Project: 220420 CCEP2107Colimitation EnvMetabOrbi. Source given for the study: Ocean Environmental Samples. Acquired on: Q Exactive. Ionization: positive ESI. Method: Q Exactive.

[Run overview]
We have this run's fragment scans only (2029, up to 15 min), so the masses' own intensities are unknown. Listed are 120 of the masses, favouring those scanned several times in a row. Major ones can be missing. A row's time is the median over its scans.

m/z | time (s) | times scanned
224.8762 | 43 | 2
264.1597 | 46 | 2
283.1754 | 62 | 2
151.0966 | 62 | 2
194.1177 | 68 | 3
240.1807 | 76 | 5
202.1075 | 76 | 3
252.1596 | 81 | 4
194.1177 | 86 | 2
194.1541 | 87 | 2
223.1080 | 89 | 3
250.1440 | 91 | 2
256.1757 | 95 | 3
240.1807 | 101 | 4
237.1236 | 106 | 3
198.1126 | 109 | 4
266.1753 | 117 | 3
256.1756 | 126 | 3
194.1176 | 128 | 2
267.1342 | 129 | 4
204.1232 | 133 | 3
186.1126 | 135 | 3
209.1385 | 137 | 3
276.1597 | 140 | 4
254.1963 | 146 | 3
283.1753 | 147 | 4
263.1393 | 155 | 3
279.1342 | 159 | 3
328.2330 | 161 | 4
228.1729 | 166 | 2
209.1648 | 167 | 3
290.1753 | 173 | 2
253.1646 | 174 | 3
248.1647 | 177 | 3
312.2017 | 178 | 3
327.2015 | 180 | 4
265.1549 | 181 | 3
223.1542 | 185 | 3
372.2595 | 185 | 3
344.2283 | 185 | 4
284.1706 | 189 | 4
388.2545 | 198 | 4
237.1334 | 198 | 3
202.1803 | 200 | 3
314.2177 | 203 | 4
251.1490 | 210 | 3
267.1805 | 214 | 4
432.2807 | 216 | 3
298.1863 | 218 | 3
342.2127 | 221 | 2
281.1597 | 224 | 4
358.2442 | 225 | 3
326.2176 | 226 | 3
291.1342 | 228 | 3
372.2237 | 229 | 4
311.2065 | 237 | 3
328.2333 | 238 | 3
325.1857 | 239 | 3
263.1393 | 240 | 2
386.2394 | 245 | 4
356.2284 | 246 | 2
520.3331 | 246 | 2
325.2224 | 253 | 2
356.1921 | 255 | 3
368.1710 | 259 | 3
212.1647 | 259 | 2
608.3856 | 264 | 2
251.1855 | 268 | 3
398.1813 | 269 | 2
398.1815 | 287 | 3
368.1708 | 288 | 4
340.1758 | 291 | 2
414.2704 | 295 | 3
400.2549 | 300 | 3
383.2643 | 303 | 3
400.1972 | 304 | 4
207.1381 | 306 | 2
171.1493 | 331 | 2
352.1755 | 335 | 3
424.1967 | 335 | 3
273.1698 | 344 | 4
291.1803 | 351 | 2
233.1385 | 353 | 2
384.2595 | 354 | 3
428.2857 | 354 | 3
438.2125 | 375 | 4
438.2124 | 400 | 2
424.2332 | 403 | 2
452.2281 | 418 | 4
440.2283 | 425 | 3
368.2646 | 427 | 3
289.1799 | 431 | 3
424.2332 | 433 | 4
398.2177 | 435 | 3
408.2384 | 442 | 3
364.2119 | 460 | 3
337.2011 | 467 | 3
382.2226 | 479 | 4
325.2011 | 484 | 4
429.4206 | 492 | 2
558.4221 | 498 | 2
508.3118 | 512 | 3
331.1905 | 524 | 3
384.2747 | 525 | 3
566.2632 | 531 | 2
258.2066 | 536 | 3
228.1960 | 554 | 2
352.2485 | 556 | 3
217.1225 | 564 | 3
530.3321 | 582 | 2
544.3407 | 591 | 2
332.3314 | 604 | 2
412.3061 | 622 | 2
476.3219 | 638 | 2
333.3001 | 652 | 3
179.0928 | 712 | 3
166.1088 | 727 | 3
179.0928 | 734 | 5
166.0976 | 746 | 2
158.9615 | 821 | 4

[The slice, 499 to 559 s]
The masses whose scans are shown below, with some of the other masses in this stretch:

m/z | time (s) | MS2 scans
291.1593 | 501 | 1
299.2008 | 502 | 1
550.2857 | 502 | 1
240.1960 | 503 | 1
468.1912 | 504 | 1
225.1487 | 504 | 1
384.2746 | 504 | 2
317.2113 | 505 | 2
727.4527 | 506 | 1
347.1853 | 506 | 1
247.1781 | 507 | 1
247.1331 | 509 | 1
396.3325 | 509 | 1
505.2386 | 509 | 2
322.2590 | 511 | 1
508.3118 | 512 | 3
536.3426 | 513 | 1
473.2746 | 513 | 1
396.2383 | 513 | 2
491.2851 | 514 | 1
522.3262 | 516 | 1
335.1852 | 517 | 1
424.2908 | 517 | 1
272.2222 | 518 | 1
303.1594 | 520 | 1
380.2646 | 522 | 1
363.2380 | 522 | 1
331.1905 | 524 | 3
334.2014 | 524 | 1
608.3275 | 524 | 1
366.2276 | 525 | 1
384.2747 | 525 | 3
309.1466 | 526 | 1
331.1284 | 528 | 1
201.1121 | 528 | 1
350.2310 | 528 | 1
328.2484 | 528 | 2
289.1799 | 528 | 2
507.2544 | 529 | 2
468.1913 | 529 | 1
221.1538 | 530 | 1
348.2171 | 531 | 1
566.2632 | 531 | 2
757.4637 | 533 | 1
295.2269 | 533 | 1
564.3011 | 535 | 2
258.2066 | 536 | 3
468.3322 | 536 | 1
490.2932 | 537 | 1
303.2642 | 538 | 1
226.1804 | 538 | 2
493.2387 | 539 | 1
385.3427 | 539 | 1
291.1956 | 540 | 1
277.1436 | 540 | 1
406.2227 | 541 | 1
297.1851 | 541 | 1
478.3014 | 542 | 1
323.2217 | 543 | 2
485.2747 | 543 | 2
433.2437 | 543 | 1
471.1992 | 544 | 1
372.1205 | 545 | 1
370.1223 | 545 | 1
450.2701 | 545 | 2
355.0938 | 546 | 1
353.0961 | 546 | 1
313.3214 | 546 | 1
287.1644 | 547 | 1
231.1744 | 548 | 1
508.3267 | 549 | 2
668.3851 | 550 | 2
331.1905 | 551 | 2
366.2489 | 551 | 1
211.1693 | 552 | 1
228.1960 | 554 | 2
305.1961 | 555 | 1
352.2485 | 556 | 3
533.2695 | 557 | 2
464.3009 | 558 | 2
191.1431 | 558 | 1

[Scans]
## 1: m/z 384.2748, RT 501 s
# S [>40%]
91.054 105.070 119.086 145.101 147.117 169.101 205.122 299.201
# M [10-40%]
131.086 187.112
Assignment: Composition C21H38NO5+; not identified further. Confidence 1.00.
Peak formulas, by exact mass: 299.201 C20H27O2+ | 205.122 C13H17O2+ | 187.112 C13H15O+ | 169.101 C13H13+ | 147.117 C11H15+ | 145.101 C11H13+ | 131.086 C10H11+ | 119.086 C9H11+ | 105.070 C8H9+ | 91.054 C7H7+

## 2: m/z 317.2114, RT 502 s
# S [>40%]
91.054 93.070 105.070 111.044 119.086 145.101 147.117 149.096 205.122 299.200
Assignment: Composition C20H29O3+; not identified further. Confidence 1.00.
Peak formulas, by exact mass: 299.200 C20H27O2+ | 205.122 C13H17O2+ | 149.096 C10H13O+ | 147.117 C11H15+ | 145.101 C11H13+ | 119.086 C9H11+ | 111.044 C6H7O2+ | 105.070 C8H9+ | 93.070 C7H9+ | 91.054 C7H7+

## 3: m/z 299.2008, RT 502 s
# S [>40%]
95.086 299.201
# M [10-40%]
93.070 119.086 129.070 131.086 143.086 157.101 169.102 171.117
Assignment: Composition C20H27O2+; not identified further. Confidence 1.00.
Peak formulas, by exact mass: 299.201 precursor | 171.117 C13H15+ | 169.102 C13H13+ | 157.101 C12H13+ | 143.086 C11H11+ | 131.086 C10H11+ | 129.070 C10H9+ | 119.086 C9H11+ | 95.086 C7H11+ | 93.070 C7H9+

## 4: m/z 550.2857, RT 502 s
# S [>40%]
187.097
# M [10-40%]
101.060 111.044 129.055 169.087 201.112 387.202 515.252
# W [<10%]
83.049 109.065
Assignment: Ion C25H44NO12+, likely [M+NH4]+ of C25H40O12; structure open. Confidence 0.90. Class: Carboxylic acids and derivatives.
Peak formulas, by exact mass: 387.202 C19H31O8+ | 201.112 C10H17O4+ | 187.097 C9H15O4+ | 169.087 C9H13O3+ | 129.055 C6H9O3+ | 111.044 C6H7O2+ | 109.065 C7H9O+ | 101.060 C5H9O2+ | 83.049 C5H7O+

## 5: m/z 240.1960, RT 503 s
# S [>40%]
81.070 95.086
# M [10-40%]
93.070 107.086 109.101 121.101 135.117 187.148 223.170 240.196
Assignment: Composition C14H26NO2+; not identified further. Confidence 0.99.
Peak formulas, by exact mass: 240.196 precursor | 223.170 C14H23O2+ | 187.148 C14H19+ | 135.117 C10H15+ | 121.101 C9H13+ | 109.101 C8H13+ | 107.086 C8H11+ | 95.086 C7H11+ | 93.070 C7H9+ | 81.070 C6H9+

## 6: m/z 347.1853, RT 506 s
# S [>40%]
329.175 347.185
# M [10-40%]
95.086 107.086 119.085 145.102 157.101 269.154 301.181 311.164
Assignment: Composition C20H27O5+; not identified further. Confidence 1.00.
Peak formulas, by exact mass: 347.185 precursor | 329.175 C20H25O4+ | 311.164 C20H23O3+ | 301.181 C19H25O3+ | 269.154 C18H21O2+ | 157.101 C12H13+ | 145.102 C11H13+ | 119.085 C9H11+ | 107.086 C8H11+ | 95.086 C7H11+

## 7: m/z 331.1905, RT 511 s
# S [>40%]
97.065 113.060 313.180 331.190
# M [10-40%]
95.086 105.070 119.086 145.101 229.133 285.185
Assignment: Composition C20H27O4+; not identified further. Confidence 1.00.
Peak formulas, by exact mass: 331.190 precursor | 313.180 C20H25O3+ | 285.185 C19H25O2+ | 145.101 C11H13+ | 119.086 C9H11+ | 113.060 C6H9O2+ | 105.070 C8H9+ | 97.065 C6H9O+ | 95.086 C7H11+

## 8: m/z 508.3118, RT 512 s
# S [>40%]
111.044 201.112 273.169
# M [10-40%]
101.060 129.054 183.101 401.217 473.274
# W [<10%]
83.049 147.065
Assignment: Ion C24H46NO10+, likely [M+NH4]+ of C24H42O10; structure open. Confidence 0.99.
Peak formulas, by exact mass: 473.274 C24H41O9+ | 273.169 C14H25O5+ | 201.112 C10H17O4+ | 183.101 C10H15O3+ | 147.065 C6H11O4+ | 129.054 C6H9O3+ | 111.044 C6H7O2+ | 101.060 C5H9O2+ | 83.049 C5H7O+
Structure candidates for C24H42O10 [M+NH4]+, most likely first: O=C(CCCCC(=O)OCCCCOC(=O)CCCCC(=O)OCCCCO)OCCCCO, p=0.40 | other, p=0.60

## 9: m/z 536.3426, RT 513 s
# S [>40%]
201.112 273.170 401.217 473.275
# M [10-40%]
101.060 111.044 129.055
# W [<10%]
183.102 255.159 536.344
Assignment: Low-mass fragments fit 129.055 C6H9O3+, 111.044 C6H7O2+, 101.060 C5H9O2+. Tentative formulas, best first: C26H50NO10+, score 0.46.

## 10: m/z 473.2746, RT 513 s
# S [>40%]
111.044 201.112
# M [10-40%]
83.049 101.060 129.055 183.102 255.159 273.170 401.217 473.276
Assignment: Elutes with scan 8, and together they fit one molecule, C24H42O10, as [M+NH4]+ there and [M+H-H2O]+ here. The ion is then C24H41O9+.
Peak formulas, by exact mass: 473.276 precursor | 401.217 C20H33O8+ | 273.170 C14H25O5+ | 255.159 C14H23O4+ | 201.112 C10H17O4+ | 183.102 C10H15O3+ | 129.055 C6H9O3+ | 111.044 C6H7O2+ | 101.060 C5H9O2+ | 83.049 C5H7O+

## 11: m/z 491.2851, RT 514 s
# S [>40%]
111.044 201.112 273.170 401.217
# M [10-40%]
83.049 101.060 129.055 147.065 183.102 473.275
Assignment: Appears at about the same time as scan 8, and the two masses fit one molecule, C24H42O10, as [M+NH4]+ there and [M+H]+ here. The ion is then C24H43O10+.
Peak formulas, by exact mass: 473.275 C24H41O9+ | 401.217 C20H33O8+ | 273.170 C14H25O5+ | 201.112 C10H17O4+ | 183.102 C10H15O3+ | 147.065 C6H11O4+ | 129.055 C6H9O3+ | 111.044 C6H7O2+ | 101.060 C5H9O2+ | 83.049 C5H7O+

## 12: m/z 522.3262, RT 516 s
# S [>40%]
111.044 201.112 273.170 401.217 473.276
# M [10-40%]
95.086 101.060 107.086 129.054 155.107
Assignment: Low-mass fragments fit 155.107 C9H15O2+, 129.054 C6H9O3+, 111.044 C6H7O2+, 107.086 C8H11+, 101.060 C5H9O2+, 95.086 C7H11+. Tentative formulas, best first: C25H48NO10+, score 0.22.

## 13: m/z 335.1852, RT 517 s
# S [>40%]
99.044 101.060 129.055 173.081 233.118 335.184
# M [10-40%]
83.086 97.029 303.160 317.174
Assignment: Composition C19H27O5+; not identified further. Confidence 0.98.
Peak formulas, by exact mass: 335.184 precursor | 317.174 C19H25O4+ | 303.160 C18H23O4+ | 233.118 C14H17O3+ | 173.081 C8H13O4+ | 129.055 C6H9O3+ | 101.060 C5H9O2+ | 99.044 C5H7O2+ | 97.029 C5H5O2+ | 83.086 C6H11+

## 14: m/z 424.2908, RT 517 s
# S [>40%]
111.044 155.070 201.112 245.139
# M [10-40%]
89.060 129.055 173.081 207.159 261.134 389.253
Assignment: Neutral losses: H2O + NH3 to 389.253. Low-mass fragments fit 173.081 C8H13O4+, 155.070 C8H11O3+, 129.055 C6H9O3+, 111.044 C6H7O2+, 89.060 C4H9O2+. Possible markers: 89.060 (polyethylene glycol unit). Tentative formulas, best first: C20H42NO8+, score 0.40.

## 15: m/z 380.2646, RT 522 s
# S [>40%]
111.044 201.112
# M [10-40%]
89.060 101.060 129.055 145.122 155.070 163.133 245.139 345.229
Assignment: Ion C18H38NO7+, likely [M+NH4]+ of C18H34O7; structure open. Confidence 0.99.
Peak formulas, by exact mass: 345.229 C18H33O6+ | 201.112 C10H17O4+ | 163.133 C8H19O3+ | 155.070 C8H11O3+ | 145.122 C8H17O2+ | 129.055 C6H9O3+ | 111.044 C6H7O2+ | 101.060 C5H9O2+ | 89.060 C4H9O2+

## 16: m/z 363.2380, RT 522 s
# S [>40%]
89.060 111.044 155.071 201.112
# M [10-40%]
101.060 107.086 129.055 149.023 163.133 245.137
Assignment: Ion formula probably C18H35O7+. This ion alone may not settle the call. Confidence 0.88.
Peak formulas, by exact mass: 201.112 C10H17O4+ | 163.133 C8H19O3+ | 155.071 C8H11O3+ | 149.023 C8H5O3+ | 129.055 C6H9O3+ | 111.044 C6H7O2+ | 107.086 C8H11+ | 101.060 C5H9O2+ | 89.060 C4H9O2+

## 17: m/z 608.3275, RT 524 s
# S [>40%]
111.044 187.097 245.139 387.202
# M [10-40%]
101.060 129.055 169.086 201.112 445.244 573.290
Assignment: Ion C28H50NO13+, likely [M+NH4]+ of C28H46O13; structure open. Confidence 0.98.
Peak formulas, by exact mass: 573.290 C28H45O12+ | 445.244 C22H37O9+ | 387.202 C19H31O8+ | 245.139 C12H21O5+ | 201.112 C10H17O4+ | 187.097 C9H15O4+ | 169.086 C9H13O3+ | 129.055 C6H9O3+ | 111.044 C6H7O2+ | 101.060 C5H9O2+

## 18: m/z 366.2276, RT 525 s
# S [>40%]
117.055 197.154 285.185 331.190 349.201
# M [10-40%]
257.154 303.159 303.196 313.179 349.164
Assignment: Ion C20H32NO5+, likely [M+NH4]+ of C20H28O5; structure open. Confidence 0.97.
Peak formulas, by exact mass: 349.201 C20H29O5+ | 313.179 C20H25O3+ | 303.196 C19H27O3+ | 303.159 C18H23O4+ | 285.185 C19H25O2+ | 257.154 C17H21O2+ | 197.154 C12H21O2+ | 117.055 C5H9O3+

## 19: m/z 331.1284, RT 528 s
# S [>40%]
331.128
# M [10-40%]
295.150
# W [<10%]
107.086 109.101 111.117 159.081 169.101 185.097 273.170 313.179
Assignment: Ion formula probably C14H25ClNaO5+. This ion alone may not settle the call. Confidence 0.73.
Peak formulas, by exact mass: 331.128 precursor | 273.170 C14H25O5+ | 169.101 C13H13+ | 159.081 C11H11O+ | 111.117 C8H15+ | 109.101 C8H13+ | 107.086 C8H11+

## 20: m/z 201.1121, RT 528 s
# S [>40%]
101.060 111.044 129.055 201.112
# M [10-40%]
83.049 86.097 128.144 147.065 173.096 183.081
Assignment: The ion at 101.060 would be the monomer if this is a proton-bound dimer. Low-mass fragments fit 147.065 C6H11O4+, 129.055 C6H9O3+, 111.044 C6H7O2+, 101.060 C5H9O2+, 83.049 C5H7O+.

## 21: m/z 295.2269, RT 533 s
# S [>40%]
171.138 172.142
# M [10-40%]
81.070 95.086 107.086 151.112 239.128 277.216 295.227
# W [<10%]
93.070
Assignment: Composition C18H31O3+; not identified further. Confidence 1.00.
Peak formulas, by exact mass: 295.227 precursor | 277.216 C18H29O2+ | 171.138 C10H19O2+ | 151.112 C10H15O+ | 107.086 C8H11+ | 95.086 C7H11+ | 93.070 C7H9+ | 81.070 C6H9+

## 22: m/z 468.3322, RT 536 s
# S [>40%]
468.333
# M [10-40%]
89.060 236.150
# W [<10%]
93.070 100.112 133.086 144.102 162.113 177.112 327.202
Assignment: Level 3: LDGTS 16:3 | C26H45NO6 | [M+H]+.
Peak formulas, by exact mass: 468.333 precursor | 236.150 C10H22NO5+ | 162.113 C7H16NO3+ | 144.102 C7H14NO2+ | 100.112 C6H14N+ | 93.070 C7H9+

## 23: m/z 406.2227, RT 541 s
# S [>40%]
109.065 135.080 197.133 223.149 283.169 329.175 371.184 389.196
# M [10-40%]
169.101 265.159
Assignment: Ion C22H32NO6+, likely [M+NH4]+ of C22H28O6; structure open. Confidence 0.98.
Peak formulas, by exact mass: 389.196 C22H29O6+ | 329.175 C20H25O4+ | 283.169 C19H23O2+ | 265.159 C19H21O+ | 223.149 C17H19+ | 197.133 C15H17+ | 169.101 C13H13+ | 135.080 C9H11O+ | 109.065 C7H9O+

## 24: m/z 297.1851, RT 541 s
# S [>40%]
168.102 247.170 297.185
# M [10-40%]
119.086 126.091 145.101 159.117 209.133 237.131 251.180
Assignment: Composition C20H25O2+; not identified further. Confidence 0.91.
Peak formulas, by exact mass: 297.185 precursor | 251.180 C19H23+ | 247.170 C16H23O2+ | 209.133 C16H17+ | 159.117 C12H15+ | 145.101 C11H13+ | 119.086 C9H11+

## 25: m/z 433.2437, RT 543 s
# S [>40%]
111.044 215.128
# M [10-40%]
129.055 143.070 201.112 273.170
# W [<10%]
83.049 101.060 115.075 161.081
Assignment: Ion C21H37O9+, likely [M+H]+ of C21H36O9; structure open. Confidence 0.73.
Peak formulas, by exact mass: 273.170 C14H25O5+ | 215.128 C11H19O4+ | 201.112 C10H17O4+ | 161.081 C7H13O4+ | 143.070 C7H11O3+ | 129.055 C6H9O3+ | 115.075 C6H11O2+ | 111.044 C6H7O2+ | 101.060 C5H9O2+ | 83.049 C5H7O+

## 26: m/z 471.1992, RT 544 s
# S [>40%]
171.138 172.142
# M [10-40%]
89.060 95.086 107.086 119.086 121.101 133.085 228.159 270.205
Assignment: Elutes with scan 25, and together they fit one molecule, C21H36O9, as [M+H]+ there and [M+K]+ here. Without that clue: Low-mass fragments fit 171.138 C10H19O2+, 121.101 C9H13+, 119.086 C9H11+, 107.086 C8H11+, 95.086 C7H11+, 89.060 C4H9O2+. Possible markers: 89.060 (polyethylene glycol unit).

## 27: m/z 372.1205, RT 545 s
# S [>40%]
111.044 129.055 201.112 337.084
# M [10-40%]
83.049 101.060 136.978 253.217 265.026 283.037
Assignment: Neutral losses: H2O + NH3 to 337.084. Low-mass fragments fit 129.055 C6H9O3+, 111.044 C6H7O2+, 101.060 C5H9O2+, 83.049 C5H7O+.

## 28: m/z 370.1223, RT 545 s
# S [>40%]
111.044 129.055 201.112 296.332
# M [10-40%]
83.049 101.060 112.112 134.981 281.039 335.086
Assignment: Neutral losses: H2O + NH3 to 335.086. Low-mass fragments fit 129.055 C6H9O3+, 112.112 C7H14N+, 111.044 C6H7O2+, 101.060 C5H9O2+, 83.049 C5H7O+.

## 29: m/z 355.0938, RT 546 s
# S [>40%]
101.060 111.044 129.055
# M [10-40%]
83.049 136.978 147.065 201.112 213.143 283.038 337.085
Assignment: Low-mass fragments fit 147.065 C6H11O4+, 129.055 C6H9O3+, 111.044 C6H7O2+, 101.060 C5H9O2+, 83.049 C5H7O+. Tentative formulas, best first: C16H20O7P+, score 0.35.

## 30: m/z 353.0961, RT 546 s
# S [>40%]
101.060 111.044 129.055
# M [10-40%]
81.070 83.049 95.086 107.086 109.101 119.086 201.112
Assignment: Low-mass fragments fit 129.055 C6H9O3+, 119.086 C9H11+, 111.044 C6H7O2+, 109.101 C8H13+, 107.086 C8H11+, 101.060 C5H9O2+, 95.086 C7H11+, 83.049 C5H7O+, 81.070 C6H9+. Tentative formulas, best first: C18H19ClFO4+, score 0.27.

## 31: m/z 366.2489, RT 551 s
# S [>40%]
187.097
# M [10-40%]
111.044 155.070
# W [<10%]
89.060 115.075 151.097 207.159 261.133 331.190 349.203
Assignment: Ion C17H36NO7+, likely [M+NH4]+ of C17H32O7; structure open. Confidence 0.98.
Peak formulas, by exact mass: 207.159 C10H23O4+ | 187.097 C9H15O4+ | 155.070 C8H11O3+ | 151.097 C6H15O4+ | 115.075 C6H11O2+ | 111.044 C6H7O2+ | 89.060 C4H9O2+

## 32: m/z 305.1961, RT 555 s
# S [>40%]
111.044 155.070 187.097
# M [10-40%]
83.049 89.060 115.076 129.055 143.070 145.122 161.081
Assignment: Ion C15H29O6+, likely [M+H]+ of C15H28O6; structure open. Confidence 0.97. Class: Fatty Acyls.
Peak formulas, by exact mass: 187.097 C9H15O4+ | 161.081 C7H13O4+ | 155.070 C8H11O3+ | 145.122 C8H17O2+ | 143.070 C7H11O3+ | 129.055 C6H9O3+ | 115.076 C6H11O2+ | 111.044 C6H7O2+ | 89.060 C4H9O2+ | 83.049 C5H7O+

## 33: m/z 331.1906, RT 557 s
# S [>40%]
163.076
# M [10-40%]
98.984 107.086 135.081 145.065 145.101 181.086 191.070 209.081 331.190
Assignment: Composition C20H27O4+; not identified further. Confidence 1.00.
Peak formulas, by exact mass: 331.190 precursor | 209.081 C11H13O4+ | 191.070 C11H11O3+ | 181.086 C10H13O3+ | 163.076 C10H11O2+ | 145.101 C11H13+ | 145.065 C10H9O+ | 135.081 C9H11O+ | 107.086 C8H11+

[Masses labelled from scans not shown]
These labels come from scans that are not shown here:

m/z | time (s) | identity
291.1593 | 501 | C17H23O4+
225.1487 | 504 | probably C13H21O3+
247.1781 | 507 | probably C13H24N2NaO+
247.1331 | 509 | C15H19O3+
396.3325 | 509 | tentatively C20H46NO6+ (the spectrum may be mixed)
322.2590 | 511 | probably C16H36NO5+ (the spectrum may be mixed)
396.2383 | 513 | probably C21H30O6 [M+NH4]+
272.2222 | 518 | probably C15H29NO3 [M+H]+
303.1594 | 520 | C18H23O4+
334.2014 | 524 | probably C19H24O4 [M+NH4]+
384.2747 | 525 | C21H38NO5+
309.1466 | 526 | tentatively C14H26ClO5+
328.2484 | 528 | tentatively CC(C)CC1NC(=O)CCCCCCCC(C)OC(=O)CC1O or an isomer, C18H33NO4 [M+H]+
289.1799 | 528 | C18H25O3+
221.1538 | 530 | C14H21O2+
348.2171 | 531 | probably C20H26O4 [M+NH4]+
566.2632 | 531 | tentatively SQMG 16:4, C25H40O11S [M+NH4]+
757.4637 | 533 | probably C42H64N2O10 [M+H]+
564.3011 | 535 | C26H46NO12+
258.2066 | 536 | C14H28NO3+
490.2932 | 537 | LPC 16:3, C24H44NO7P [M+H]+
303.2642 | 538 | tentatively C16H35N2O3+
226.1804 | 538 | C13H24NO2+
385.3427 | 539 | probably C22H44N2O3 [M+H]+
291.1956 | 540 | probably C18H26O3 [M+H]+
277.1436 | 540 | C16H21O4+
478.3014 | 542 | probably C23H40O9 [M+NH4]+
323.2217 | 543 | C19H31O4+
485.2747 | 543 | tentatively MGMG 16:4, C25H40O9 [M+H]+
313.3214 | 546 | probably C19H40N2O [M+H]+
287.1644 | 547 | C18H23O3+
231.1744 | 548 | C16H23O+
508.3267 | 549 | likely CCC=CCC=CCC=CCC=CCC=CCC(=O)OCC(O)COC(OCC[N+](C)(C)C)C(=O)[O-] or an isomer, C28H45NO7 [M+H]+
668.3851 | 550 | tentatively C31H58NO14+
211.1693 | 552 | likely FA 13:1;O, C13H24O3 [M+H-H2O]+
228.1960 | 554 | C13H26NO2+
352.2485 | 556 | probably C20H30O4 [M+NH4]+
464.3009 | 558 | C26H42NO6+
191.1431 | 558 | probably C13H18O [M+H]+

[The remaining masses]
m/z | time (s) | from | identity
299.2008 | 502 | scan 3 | C20H27O2+
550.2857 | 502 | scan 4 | probably C25H40O12 [M+NH4]+
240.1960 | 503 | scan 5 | C14H26NO2+
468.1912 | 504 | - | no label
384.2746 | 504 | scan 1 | C21H38NO5+
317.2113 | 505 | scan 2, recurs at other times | C20H29O3+ (perhaps background, or a peak's tail)
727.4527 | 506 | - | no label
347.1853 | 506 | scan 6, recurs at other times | C20H27O5+ (perhaps background, or a peak's tail)
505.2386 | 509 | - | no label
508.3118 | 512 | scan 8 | probably C24H42O10 [M+NH4]+
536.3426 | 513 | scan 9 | no label
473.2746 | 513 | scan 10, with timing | probably [M+H-H2O]+ of the molecule that gives 508.3118 (C24H42O10)
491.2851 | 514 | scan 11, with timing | probably [M+H]+ of the molecule that gives 508.3118 (C24H42O10)
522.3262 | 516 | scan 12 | no label
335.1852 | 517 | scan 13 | C19H27O5+
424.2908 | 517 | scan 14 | no label
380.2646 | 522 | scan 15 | probably C18H34O7 [M+NH4]+
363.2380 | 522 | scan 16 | tentatively C18H35O7+
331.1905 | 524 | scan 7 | C20H27O4+
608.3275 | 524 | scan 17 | probably C28H46O13 [M+NH4]+
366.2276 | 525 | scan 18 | probably C20H28O5 [M+NH4]+
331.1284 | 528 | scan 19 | tentatively C14H25ClNaO5+
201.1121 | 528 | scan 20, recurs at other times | no label (perhaps background, or a peak's tail)
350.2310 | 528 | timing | probably [M+Na]+ of the molecule that gives 328.2484 (tentatively CC(C)CC1NC(=O)CCCCCCCC(C)OC(=O)CC1O or an isomer)
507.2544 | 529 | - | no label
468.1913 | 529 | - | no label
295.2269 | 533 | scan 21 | C18H31O3+
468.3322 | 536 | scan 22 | LDGTS 16:3, C26H45NO6 [M+H]+
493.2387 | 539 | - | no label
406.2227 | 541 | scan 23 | probably C22H28O6 [M+NH4]+
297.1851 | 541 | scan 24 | C20H25O2+
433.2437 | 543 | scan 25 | probably C21H36O9 [M+H]+
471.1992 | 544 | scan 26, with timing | probably [M+K]+ of the molecule that gives 433.2437 (C21H36O9)
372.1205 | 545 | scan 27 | no label
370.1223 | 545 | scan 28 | no label
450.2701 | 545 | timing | probably [M+NH4]+ of the molecule that gives 433.2437 (C21H36O9)
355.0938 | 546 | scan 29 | no label
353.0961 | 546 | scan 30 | no label
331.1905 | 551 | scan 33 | C20H27O4+
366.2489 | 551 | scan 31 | probably C17H32O7 [M+NH4]+
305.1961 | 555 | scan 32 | probably C15H28O6 [M+H]+
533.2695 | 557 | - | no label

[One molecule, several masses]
- At 512 s, 3 masses probably come from one molecule, C24H42O10: 508.3118 [M+NH4]+, 491.2851 [M+H]+ and 473.2746 [M+H-H2O]+.
- At 528 s, 2 masses probably come from one molecule, tentatively CC(C)CC1NC(=O)CCCCCCCC(C)OC(=O)CC1O or an isomer (C18H33NO4): 328.2484 [M+H]+ and 350.2310 [M+Na]+.
- At 543 s, 3 masses probably come from one molecule, C21H36O9: 433.2437 [M+H]+, 450.2701 [M+NH4]+ and 471.1992 [M+K]+.